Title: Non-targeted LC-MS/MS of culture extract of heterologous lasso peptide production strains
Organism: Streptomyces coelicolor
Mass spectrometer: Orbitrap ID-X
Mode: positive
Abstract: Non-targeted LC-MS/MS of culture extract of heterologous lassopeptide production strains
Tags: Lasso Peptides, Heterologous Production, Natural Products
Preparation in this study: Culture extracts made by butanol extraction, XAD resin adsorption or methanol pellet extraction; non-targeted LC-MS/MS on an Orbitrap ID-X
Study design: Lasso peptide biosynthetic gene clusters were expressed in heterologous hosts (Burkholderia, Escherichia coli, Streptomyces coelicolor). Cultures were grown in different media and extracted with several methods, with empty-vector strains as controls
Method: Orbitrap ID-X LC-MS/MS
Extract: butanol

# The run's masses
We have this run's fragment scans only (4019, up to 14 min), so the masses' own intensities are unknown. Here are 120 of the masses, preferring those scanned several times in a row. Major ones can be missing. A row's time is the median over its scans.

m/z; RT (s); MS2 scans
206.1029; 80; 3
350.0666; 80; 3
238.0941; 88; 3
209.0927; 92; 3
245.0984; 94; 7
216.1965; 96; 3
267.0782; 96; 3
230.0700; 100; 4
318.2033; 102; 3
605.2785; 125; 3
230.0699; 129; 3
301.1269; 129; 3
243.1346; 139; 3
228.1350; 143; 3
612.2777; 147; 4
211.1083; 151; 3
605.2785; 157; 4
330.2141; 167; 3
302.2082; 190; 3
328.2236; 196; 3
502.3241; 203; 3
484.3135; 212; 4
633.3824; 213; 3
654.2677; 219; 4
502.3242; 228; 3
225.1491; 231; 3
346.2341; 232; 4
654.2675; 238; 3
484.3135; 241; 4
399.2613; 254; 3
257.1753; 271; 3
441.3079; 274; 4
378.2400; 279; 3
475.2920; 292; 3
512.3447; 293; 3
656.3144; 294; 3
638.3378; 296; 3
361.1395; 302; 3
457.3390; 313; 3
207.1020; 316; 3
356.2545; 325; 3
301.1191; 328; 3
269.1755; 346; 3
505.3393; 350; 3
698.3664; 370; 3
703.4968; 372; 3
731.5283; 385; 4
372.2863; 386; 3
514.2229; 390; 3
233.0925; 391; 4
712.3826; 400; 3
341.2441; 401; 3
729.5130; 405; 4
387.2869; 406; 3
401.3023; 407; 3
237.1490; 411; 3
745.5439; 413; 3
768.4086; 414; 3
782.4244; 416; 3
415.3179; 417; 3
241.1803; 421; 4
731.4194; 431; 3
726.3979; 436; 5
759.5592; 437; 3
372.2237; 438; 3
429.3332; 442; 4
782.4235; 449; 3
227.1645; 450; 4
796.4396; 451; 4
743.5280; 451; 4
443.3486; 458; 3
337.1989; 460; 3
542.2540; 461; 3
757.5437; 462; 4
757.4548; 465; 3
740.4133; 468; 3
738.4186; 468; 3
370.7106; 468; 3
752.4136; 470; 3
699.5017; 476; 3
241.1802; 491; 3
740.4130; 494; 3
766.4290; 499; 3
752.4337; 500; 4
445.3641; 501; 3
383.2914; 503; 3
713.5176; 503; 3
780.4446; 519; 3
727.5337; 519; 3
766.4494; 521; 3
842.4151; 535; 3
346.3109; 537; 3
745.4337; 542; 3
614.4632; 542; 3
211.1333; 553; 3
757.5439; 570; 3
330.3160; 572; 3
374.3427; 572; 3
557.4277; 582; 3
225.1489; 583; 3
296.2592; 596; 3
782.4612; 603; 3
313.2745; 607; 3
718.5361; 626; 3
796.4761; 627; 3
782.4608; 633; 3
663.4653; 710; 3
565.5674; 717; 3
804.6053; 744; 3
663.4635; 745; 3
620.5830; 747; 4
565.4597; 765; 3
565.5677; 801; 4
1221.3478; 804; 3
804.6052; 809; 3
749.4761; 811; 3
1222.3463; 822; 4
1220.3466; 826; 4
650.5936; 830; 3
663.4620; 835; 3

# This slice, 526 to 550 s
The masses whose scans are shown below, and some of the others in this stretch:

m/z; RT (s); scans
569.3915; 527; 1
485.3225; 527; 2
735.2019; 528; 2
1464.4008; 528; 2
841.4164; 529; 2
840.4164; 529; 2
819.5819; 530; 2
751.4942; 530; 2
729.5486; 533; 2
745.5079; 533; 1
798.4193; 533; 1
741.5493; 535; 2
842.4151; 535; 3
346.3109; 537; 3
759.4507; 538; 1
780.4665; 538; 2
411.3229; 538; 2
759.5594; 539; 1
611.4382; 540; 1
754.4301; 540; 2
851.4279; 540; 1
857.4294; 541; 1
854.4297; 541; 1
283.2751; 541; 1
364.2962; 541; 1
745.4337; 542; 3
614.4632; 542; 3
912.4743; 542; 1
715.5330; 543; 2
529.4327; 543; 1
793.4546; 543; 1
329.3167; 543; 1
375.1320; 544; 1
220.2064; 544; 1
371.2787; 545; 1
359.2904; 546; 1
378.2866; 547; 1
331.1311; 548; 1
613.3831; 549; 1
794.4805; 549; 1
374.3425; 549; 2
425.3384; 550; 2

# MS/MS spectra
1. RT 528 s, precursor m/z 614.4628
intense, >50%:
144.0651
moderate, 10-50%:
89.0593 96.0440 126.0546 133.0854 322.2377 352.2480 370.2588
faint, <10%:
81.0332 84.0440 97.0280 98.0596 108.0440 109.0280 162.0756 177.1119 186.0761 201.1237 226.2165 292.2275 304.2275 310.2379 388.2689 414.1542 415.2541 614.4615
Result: Small ions: 144.0651 C6H10NO3+, 89.0593 C4H9O2+, 84.0440 C4H6NO+. Possible markers: 89.0593 (polyethylene glycol unit). Formula candidates: C34H64NO8+ 0.70.

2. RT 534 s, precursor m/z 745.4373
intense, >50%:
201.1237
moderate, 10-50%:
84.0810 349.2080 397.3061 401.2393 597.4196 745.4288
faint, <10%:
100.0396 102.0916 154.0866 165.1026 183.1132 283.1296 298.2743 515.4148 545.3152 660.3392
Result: Small ions: 165.1026 C9H13N2O+, 154.0866 C8H12NO2+, 102.0916 C5H12NO+, 84.0810 C5H10N+.

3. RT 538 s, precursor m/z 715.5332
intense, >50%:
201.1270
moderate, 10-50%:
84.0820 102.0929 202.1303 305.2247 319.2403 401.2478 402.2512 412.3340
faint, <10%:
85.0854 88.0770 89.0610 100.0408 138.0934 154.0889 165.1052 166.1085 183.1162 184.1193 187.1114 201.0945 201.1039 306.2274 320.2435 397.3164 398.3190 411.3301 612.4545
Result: Best ion formula, uncertain: C36H71N6O8+.

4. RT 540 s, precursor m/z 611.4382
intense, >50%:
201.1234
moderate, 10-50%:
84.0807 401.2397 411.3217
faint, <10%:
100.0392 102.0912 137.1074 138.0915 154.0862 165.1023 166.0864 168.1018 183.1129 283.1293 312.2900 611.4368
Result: Best ion formula, uncertain: C32H59N4O7+. (p = 0.69)

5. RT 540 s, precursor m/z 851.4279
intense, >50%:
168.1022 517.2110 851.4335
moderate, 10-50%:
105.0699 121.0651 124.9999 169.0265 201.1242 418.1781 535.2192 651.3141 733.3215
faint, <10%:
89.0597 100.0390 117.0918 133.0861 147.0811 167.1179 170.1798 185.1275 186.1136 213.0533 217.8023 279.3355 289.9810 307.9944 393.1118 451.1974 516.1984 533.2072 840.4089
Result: Small ions: 167.1179 C9H15N2O+, 121.0651 C8H9O+, 105.0699 C8H9+, 89.0597 C4H9O2+.

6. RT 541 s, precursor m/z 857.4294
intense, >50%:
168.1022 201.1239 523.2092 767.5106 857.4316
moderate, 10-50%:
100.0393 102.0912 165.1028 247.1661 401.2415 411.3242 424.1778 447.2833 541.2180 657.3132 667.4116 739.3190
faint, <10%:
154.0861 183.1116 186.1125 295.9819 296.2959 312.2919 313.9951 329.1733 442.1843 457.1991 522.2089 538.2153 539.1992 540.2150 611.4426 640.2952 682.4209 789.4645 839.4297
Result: Small ions: 165.1028 C9H13N2O+, 154.0861 C8H12NO2+, 102.0912 C5H12NO+, 100.0393 C4H6NO2+.

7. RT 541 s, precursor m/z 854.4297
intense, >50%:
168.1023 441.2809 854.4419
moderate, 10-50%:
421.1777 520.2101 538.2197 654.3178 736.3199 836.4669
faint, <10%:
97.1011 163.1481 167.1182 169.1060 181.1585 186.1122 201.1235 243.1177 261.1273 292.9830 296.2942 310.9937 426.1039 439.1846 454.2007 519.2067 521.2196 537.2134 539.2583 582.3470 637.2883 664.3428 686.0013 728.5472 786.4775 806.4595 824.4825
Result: Small ions: 168.1023 C9H14NO2+, 163.1481 C12H19+.

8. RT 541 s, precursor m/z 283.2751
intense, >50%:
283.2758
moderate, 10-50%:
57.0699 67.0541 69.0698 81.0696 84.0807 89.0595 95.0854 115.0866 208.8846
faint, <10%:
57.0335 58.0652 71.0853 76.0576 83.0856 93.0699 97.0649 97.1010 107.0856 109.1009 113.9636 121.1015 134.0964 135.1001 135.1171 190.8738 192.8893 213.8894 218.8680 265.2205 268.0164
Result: Fragment formulas: 115.0866 C5H11N2O+, 69.0698 C5H9+. Best ion formula, uncertain: C17H35N2O+. (p = 0.58).
Ranked candidates for C17H34N2O [M+H]+: [(Z)-hexadec-7-enyl]urea, CCCCCCCCC=CCCCCCCNC(N)=O (14%) | heptadec-9-enehydrazide, CCCCCCCC=CCCCCCCCC(=O)NN (4%) | other (82%)

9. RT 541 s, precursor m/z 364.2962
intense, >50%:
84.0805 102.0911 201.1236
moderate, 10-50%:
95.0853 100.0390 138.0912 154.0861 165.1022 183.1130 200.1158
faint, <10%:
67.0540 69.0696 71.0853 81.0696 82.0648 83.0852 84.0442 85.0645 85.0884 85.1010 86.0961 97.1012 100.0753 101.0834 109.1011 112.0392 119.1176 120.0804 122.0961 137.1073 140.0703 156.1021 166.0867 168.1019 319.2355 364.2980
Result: Small ions: 165.1022 C9H13N2O+, 154.0861 C8H12NO2+, 102.0911 C5H12NO+, 100.0390 C4H6NO2+, 84.0805 C5H10N+. Possible markers: 84.0805 (lysine or pipecolate immonium).

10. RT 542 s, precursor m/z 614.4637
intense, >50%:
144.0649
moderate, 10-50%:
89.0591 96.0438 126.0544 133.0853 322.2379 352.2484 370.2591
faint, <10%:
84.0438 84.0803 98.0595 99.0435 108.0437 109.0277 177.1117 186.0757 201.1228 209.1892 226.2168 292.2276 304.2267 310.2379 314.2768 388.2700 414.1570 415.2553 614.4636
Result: Formula candidates: C34H64NO8+ 0.82. Under C34H64NO8+: peaks explained: 144.0649 C6H10NO3+, 126.0544 C6H8NO2+.

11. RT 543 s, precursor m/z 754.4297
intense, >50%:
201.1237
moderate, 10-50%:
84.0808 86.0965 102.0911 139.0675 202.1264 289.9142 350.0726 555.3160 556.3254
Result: Small ions: 102.0911 C5H12NO+, 86.0965 C5H12N+, 84.0808 C5H10N+. Possible markers: 86.0965 (leucine or isoleucine immonium), 84.0808 (lysine or pipecolate immonium).

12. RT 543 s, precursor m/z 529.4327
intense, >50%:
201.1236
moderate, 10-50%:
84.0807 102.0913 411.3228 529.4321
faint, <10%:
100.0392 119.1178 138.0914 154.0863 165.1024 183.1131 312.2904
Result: Small ions: 165.1024 C9H13N2O+, 154.0863 C8H12NO2+, 102.0913 C5H12NO+, 100.0392 C4H6NO2+, 84.0807 C5H10N+. Possible markers: 84.0807 (lysine or pipecolate immonium). Formula candidates: C28H57N4O5+ 0.68. If right, neutral C28H56N4O5, [M+H]+.

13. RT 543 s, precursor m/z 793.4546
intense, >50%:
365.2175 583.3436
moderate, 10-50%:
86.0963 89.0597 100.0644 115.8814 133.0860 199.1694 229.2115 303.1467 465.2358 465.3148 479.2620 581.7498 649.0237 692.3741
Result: Small ions: 133.0860 C6H13O3+, 89.0597 C4H9O2+, 86.0963 C5H12N+. Possible markers: 133.0860 (polyethylene glycol unit), 89.0597 (polyethylene glycol unit), 86.0963 (leucine or isoleucine immonium).

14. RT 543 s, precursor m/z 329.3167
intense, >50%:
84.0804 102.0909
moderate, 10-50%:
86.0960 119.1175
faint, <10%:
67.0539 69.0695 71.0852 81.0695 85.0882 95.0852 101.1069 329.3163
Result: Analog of Lys-C14:0 (CCCCCCCCCCCCCC(=O)NC(CCCCN)C(=O)O); mass difference -27.9949, -CO. (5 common, 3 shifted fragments) That gives C19H40N2O2 ([M+H]+). The scaffold is a hypothesis.

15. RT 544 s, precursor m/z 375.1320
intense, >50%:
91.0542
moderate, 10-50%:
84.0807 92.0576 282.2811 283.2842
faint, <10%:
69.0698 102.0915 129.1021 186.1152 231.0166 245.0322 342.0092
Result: Small ions: 91.0542 C7H7+, 84.0807 C5H10N+. Possible markers: 91.0542 (benzyl or tropylium), 84.0807 (lysine or pipecolate immonium).

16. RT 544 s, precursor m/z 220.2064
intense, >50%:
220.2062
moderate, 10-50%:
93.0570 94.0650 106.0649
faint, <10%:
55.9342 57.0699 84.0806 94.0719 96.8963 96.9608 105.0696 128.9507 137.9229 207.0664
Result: The ion is C15H26N+. (p = 1.00)

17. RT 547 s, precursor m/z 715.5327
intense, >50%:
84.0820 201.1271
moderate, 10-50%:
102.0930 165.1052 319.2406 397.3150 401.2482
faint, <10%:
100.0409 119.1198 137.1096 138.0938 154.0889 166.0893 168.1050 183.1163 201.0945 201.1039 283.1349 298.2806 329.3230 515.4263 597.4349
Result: Best ion formula, uncertain: C36H71N6O8+. (p = 0.64).
Ranked candidates for C36H70N6O8 [M+H]+: CC(C)CCCCCCCCCC(=O)N(O)CCCCCNC(=O)CCC(=O)N(O)CCCCCNC(=O)CCC(=O)N(O)CCCCCN (11%) | CCCCCCCCCCCCC(=O)N(O)CCCCCNC(=O)CCC(=O)N(O)CCCCCNC(=O)CCC(=O)N(O)CCCCCN (5%) | other (84%)

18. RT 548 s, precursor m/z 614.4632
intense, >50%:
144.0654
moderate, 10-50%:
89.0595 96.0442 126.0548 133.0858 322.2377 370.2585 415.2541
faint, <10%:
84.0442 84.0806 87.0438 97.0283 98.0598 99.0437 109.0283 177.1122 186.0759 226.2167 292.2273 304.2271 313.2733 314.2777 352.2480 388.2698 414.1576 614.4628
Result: Small ions: 144.0654 C6H10NO3+, 133.0858 C6H13O3+, 126.0548 C6H8NO2+, 96.0442 C5H6NO+, 89.0595 C4H9O2+. Possible markers: 133.0858 (polyethylene glycol unit), 89.0595 (polyethylene glycol unit). Formula candidates: C34H64NO8+ 0.83.

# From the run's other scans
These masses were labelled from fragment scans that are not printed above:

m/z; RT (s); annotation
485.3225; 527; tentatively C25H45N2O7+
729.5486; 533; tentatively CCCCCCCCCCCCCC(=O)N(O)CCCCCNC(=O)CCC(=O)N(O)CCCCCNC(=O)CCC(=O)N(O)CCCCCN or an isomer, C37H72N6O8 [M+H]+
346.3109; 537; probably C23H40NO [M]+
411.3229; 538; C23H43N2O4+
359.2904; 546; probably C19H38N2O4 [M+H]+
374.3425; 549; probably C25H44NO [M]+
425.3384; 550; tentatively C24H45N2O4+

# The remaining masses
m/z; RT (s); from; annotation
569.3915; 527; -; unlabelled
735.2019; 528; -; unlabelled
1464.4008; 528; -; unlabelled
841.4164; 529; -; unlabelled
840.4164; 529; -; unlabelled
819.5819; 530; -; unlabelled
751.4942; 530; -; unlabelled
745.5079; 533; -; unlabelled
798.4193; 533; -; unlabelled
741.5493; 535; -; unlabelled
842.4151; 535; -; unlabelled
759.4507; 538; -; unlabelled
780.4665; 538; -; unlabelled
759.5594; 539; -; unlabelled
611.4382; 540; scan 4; tentatively C32H59N4O7+
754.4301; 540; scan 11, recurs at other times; unlabelled (perhaps background, or a peak's tail)
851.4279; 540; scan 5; unlabelled
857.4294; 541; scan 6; unlabelled
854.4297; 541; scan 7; unlabelled
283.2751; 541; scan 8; tentatively C17H35N2O+
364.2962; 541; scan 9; unlabelled
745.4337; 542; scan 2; unlabelled
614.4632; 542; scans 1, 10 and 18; unlabelled
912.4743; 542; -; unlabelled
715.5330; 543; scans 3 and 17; tentatively C36H71N6O8+
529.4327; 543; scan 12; unlabelled
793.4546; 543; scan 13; unlabelled
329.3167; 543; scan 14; probably C19H40N2O2 [M+H]+
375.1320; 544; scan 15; unlabelled
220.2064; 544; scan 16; C15H26N+
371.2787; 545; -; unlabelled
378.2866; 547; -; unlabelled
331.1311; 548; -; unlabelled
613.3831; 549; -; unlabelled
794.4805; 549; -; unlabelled